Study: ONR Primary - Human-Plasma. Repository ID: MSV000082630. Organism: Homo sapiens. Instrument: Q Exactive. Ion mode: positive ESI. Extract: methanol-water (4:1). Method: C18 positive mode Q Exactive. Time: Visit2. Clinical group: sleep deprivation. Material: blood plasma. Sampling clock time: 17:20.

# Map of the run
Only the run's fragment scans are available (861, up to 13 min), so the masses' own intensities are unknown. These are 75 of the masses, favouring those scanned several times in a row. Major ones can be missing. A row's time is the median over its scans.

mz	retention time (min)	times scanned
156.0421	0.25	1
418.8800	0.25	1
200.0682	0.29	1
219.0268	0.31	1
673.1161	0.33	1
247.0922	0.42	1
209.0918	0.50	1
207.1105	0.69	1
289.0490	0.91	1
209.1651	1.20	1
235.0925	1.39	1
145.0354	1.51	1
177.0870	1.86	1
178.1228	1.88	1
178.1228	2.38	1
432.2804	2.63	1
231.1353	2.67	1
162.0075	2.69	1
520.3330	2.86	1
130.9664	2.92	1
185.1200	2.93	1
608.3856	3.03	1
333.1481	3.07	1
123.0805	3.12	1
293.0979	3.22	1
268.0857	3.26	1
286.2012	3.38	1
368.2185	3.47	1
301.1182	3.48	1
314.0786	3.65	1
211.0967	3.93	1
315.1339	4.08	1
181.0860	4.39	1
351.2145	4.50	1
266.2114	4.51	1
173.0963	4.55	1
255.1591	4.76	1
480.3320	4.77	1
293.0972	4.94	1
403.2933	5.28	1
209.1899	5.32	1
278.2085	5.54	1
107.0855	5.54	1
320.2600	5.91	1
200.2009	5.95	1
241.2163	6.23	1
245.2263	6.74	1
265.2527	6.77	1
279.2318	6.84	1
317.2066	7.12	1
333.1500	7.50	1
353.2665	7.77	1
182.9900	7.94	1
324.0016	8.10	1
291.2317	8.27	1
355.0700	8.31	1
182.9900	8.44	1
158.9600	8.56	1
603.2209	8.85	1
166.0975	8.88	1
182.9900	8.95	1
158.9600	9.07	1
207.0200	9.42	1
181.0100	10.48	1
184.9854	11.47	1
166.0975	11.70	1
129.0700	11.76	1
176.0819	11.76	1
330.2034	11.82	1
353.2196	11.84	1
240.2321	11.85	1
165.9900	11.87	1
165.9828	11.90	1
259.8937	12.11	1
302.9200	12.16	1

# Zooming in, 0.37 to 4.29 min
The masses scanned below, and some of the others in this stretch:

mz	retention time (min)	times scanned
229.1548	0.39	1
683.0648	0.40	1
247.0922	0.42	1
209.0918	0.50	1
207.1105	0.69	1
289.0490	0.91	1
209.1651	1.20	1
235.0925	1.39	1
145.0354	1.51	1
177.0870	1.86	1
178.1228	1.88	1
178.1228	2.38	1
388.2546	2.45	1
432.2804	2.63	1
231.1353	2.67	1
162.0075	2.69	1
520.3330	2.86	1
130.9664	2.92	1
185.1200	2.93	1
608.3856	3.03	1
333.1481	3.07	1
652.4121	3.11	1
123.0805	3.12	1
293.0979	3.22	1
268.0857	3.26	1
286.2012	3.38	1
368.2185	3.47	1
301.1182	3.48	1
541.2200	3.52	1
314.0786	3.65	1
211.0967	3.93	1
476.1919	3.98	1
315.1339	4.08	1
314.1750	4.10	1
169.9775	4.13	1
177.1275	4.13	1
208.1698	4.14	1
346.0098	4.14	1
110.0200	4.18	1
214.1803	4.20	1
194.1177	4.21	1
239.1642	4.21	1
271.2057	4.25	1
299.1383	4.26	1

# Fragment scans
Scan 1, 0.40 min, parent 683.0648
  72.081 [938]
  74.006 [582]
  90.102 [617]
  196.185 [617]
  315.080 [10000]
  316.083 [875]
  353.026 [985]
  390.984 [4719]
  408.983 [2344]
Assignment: By mass alone: 90.102 C3H12N3+, 72.081 C4H10N+.

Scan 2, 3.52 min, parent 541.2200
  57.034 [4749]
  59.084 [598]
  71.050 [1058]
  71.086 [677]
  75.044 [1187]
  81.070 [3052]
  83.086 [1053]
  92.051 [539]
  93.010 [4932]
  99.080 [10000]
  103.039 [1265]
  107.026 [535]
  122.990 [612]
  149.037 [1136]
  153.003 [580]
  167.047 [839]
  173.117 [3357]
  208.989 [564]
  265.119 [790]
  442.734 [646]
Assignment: Tentative formulas, best first: C26H38O10P+, score 0.35. By mass alone: 173.117 C9H17O3+, 103.039 C4H7O3+, 99.080 C6H11O+, 83.086 C6H11+, 81.070 C6H9+, 75.044 C3H7O2+, 71.086 C5H11+, 71.050 C4H7O+, 57.034 C3H5O+.

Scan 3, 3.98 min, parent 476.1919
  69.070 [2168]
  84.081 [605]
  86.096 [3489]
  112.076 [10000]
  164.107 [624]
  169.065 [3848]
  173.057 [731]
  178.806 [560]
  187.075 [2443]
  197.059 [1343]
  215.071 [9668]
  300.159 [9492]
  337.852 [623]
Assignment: Tentative composition C24H30NO9+.
Peaks:
  m/z 300.159 C18H22NO3+ (C6H8O6 lost)
  m/z 215.071 C13H11O3+
  m/z 197.059 C13H9O2+
  m/z 187.075 C12H11O2+
  m/z 169.065 C12H9O+
  m/z 164.107 C10H14NO+
  m/z 112.076 C6H10NO+
  m/z 86.096 C5H12N+
  m/z 84.081 C5H10N+
  m/z 69.070 C5H9+

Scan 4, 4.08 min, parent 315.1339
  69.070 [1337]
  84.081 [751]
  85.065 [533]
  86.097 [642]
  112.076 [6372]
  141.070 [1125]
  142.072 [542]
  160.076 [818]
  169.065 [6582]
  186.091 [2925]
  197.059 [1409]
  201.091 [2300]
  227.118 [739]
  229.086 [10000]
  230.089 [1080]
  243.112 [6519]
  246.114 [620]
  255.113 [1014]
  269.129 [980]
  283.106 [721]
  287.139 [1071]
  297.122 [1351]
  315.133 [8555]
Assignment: Composition C17H19N2O4+; not identified further.
Peaks:
  m/z 315.133 C17H19N2O4+ precursor
  m/z 297.122 C17H17N2O3+ (H2O lost)
  m/z 287.139 C16H19N2O3+ (CO lost)
  m/z 269.129 C16H17N2O2+ (CH2O2 lost)
  m/z 255.113 C15H15N2O2+ (C2H4O2 lost)
  m/z 243.112 C14H15N2O2+ (C3H4O2 lost)
  m/z 229.086 C14H13O3+ (C3H6N2O lost)
  m/z 227.118 C14H15N2O+ (C3H4O3 lost)
  m/z 201.091 C13H13O2+ (C4H6N2O2 lost)
  m/z 197.059 C13H9O2+ (C4H10N2O2 lost)
  m/z 186.091 C12H12NO+ (C5H7NO3 lost)
  m/z 169.065 C12H9O+ (C5H10N2O3 lost)
  m/z 160.076 C10H10NO+ (C7H9NO3 lost)
  m/z 141.070 C11H9+ (C6H10N2O4 lost)
  m/z 112.076 C6H10NO+
  m/z 86.097 C5H12N+
  m/z 85.065 C5H9O+
  m/z 84.081 C5H10N+
  m/z 69.070 C5H9+

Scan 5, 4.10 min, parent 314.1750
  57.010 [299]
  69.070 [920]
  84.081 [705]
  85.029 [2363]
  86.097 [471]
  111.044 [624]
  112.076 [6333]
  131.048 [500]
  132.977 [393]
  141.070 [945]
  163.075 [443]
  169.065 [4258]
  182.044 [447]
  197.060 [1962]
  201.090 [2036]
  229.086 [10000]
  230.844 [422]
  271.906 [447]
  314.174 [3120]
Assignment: Composition C19H24NO3+; not identified further. Likely class: Phenols.
Peaks:
  m/z 314.174 C19H24NO3+ precursor
  m/z 229.086 C14H13O3+ (C5H11N lost)
  m/z 201.090 C13H13O2+ (C6H11NO lost)
  m/z 197.060 C13H9O2+ (C6H15NO lost)
  m/z 169.065 C12H9O+ (C7H15NO2 lost)
  m/z 163.075 C10H11O2+ (C9H13NO lost)
  m/z 141.070 C11H9+ (C8H15NO3 lost)
  m/z 131.048 C9H7O+ (C10H17NO2 lost)
  m/z 112.076 C6H10NO+
  m/z 111.044 C6H7O2+
  m/z 86.097 C5H12N+
  m/z 85.029 C4H5O2+
  m/z 84.081 C5H10N+
  m/z 69.070 C5H9+

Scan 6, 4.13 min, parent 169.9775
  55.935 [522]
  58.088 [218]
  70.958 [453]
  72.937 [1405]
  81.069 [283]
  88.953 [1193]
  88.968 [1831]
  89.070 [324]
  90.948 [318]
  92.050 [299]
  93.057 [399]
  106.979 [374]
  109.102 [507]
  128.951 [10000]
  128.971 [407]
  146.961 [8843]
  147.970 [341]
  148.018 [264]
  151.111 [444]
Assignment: Reads as inorganic or metal-containing ion.

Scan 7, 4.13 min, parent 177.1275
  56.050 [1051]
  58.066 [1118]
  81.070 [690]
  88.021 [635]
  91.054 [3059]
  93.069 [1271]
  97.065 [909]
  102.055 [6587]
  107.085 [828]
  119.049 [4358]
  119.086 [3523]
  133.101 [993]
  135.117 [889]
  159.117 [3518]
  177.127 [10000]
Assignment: Composition C12H17O+; not identified further.
Peaks:
  m/z 177.127 C12H17O+ precursor
  m/z 159.117 C12H15+ (H2O lost)
  m/z 135.117 C10H15+ (C2H2O lost)
  m/z 133.101 C10H13+ (C2H4O lost)
  m/z 119.086 C9H11+ (C3H6O lost)
  m/z 119.049 C8H7O+ (C4H10 lost)
  m/z 107.085 C8H11+ (C4H6O lost)
  m/z 97.065 C6H9O+ (C6H8 lost)
  m/z 93.069 C7H9+ (C5H8O lost)
  m/z 91.054 C7H7+ (C5H10O lost)
  m/z 81.070 C6H9+ (C6H8O lost)

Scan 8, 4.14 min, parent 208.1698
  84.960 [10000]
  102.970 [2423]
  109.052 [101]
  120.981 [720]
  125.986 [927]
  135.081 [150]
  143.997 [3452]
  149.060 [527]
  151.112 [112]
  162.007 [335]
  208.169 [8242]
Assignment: Tentative composition C13H22NO+. A better scan would help confirm this. Much of the strong signal is not assigned to this ion.

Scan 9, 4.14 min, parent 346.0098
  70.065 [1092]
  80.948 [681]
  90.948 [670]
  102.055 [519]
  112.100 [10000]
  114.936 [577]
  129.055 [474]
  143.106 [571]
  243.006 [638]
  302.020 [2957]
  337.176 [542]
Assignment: Mass differences fit CO2 to 302.020. By mass alone: 143.106 C8H15O2+, 102.055 C4H8NO2+, 70.065 C4H8N+.

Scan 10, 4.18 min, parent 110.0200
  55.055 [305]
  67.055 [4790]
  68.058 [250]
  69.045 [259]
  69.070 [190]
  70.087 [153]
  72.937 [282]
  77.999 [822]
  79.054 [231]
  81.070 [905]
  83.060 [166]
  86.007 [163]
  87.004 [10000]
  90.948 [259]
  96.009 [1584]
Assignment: No confident match or formula.

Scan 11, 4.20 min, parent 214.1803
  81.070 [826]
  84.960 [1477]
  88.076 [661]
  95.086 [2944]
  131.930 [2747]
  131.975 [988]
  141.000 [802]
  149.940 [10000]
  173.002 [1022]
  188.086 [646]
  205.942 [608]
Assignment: Tentative composition C12H24NO2+. This spectrum alone may not be enough to confirm it. Much of the strong signal is not assigned to this ion.

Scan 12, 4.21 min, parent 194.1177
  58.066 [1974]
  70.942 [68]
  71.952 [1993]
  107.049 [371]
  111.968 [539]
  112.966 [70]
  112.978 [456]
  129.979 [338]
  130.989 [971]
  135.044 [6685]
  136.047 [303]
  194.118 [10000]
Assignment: Ion C11H16NO2+, likely [M]+ of C11H16NO2; structure open.
Peaks:
  m/z 194.118 C11H16NO2+ precursor
  m/z 135.044 C8H7O2+ (C3H9N lost)
  m/z 107.049 C7H7O+ (C4H9NO lost)
  m/z 58.066 C3H8N+ (C8H8O2 lost)
Structure candidates for C11H16NO2 [M]+, most likely first:
  (4-carboxyphenyl)methyl-trimethylazanium, C[N+](C)(C)Cc1ccc(C(=O)O)cc1: 0.48
  (3-carboxyphenyl)methyl-trimethylazanium, C[N+](C)(C)Cc1cccc(C(=O)O)c1: 0.03
  none of these: 0.49

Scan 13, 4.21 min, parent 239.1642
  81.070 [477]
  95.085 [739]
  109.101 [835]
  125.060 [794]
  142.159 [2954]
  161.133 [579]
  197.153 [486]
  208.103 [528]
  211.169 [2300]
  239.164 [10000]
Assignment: Composition C14H23O3+; not identified further. A better scan would help confirm this.
Peaks:
  m/z 239.164 C14H23O3+ precursor
  m/z 211.169 C13H23O2+ (CO lost)
  m/z 197.153 C12H21O2+ (C2H2O lost)
  m/z 161.133 C12H17+ (C2H6O3 lost)
  m/z 125.060 C7H9O2+ (C7H14O lost)
  m/z 109.101 C8H13+ (C6H10O3 lost)
  m/z 95.085 C7H11+ (C7H12O3 lost)
  m/z 81.070 C6H9+ (C8H14O3 lost)

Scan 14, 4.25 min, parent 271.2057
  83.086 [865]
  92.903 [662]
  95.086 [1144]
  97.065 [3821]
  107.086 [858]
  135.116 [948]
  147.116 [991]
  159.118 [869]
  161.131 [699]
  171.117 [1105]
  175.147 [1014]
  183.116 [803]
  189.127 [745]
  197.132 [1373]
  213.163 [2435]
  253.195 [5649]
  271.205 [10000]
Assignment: Composition C19H27O+; not identified further. Likely class: Steroids and steroid derivatives.
Peaks:
  m/z 271.205 C19H27O+ precursor
  m/z 253.195 C19H25+ (H2O lost)
  m/z 213.163 C16H21+ (C3H6O lost)
  m/z 197.132 C15H17+ (C4H10O lost)
  m/z 189.127 C13H17O+ (C6H10 lost)
  m/z 183.116 C14H15+ (C5H12O lost)
  m/z 175.147 C13H19+ (C6H8O lost)
  m/z 171.117 C13H15+ (C6H12O lost)
  m/z 159.118 C12H15+ (C7H12O lost)
  m/z 147.116 C11H15+ (C8H12O lost)
  m/z 135.116 C10H15+ (C9H12O lost)
  m/z 107.086 C8H11+ (C11H16O lost)
  m/z 97.065 C6H9O+ (C13H18 lost)
  m/z 95.086 C7H11+ (C12H16O lost)
  m/z 83.086 C6H11+ (C13H16O lost)

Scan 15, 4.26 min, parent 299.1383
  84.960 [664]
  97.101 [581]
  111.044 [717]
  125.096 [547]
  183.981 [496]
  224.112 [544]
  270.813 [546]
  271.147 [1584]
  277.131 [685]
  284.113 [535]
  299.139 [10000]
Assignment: Tentative composition C17H19N2O3+. A better scan would help confirm this.

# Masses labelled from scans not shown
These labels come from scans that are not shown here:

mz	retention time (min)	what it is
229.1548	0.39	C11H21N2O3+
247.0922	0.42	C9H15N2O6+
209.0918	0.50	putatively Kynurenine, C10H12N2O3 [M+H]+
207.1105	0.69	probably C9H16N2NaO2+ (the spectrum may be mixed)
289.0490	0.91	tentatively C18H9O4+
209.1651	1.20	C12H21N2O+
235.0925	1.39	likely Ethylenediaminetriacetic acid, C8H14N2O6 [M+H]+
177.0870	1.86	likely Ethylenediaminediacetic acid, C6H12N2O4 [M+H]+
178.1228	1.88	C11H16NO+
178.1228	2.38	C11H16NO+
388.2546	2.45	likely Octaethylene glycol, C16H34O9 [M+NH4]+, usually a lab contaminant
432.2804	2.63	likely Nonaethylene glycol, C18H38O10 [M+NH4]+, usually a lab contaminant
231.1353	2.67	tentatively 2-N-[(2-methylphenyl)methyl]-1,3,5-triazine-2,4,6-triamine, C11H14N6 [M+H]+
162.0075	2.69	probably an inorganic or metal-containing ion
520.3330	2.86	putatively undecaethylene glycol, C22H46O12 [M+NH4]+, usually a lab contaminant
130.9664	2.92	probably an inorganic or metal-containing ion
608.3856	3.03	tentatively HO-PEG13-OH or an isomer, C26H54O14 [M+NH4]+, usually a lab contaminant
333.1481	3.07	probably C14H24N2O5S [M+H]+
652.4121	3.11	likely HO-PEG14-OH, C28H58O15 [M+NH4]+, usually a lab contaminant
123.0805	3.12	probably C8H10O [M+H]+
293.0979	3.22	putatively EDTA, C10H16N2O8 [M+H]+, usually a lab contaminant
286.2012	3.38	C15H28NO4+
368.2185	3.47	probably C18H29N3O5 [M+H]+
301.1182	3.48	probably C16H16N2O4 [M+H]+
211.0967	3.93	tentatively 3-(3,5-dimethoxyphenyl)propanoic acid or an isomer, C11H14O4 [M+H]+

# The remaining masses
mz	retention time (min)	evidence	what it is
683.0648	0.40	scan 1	unassigned
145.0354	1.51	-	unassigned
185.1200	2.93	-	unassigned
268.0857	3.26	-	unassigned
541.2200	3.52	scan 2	unassigned
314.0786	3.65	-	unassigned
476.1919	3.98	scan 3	tentatively C24H30NO9+
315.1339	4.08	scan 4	C17H19N2O4+
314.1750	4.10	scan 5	C19H24NO3+
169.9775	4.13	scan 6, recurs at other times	probably an inorganic or metal-containing ion (perhaps background, or a peak's tail)
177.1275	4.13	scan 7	C12H17O+
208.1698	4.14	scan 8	tentatively C13H22NO+ (the spectrum may be mixed)
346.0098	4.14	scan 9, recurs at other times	unassigned (perhaps background, or a peak's tail)
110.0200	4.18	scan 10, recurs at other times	unassigned (perhaps background, or a peak's tail)
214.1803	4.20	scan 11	tentatively C12H24NO2+ (the spectrum may be mixed)
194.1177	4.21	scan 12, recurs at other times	probably C11H16NO2 [M]+ (perhaps background, or a peak's tail)
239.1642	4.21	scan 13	probably C14H23O3+
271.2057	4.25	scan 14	C19H27O+
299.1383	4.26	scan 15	tentatively C17H19N2O3+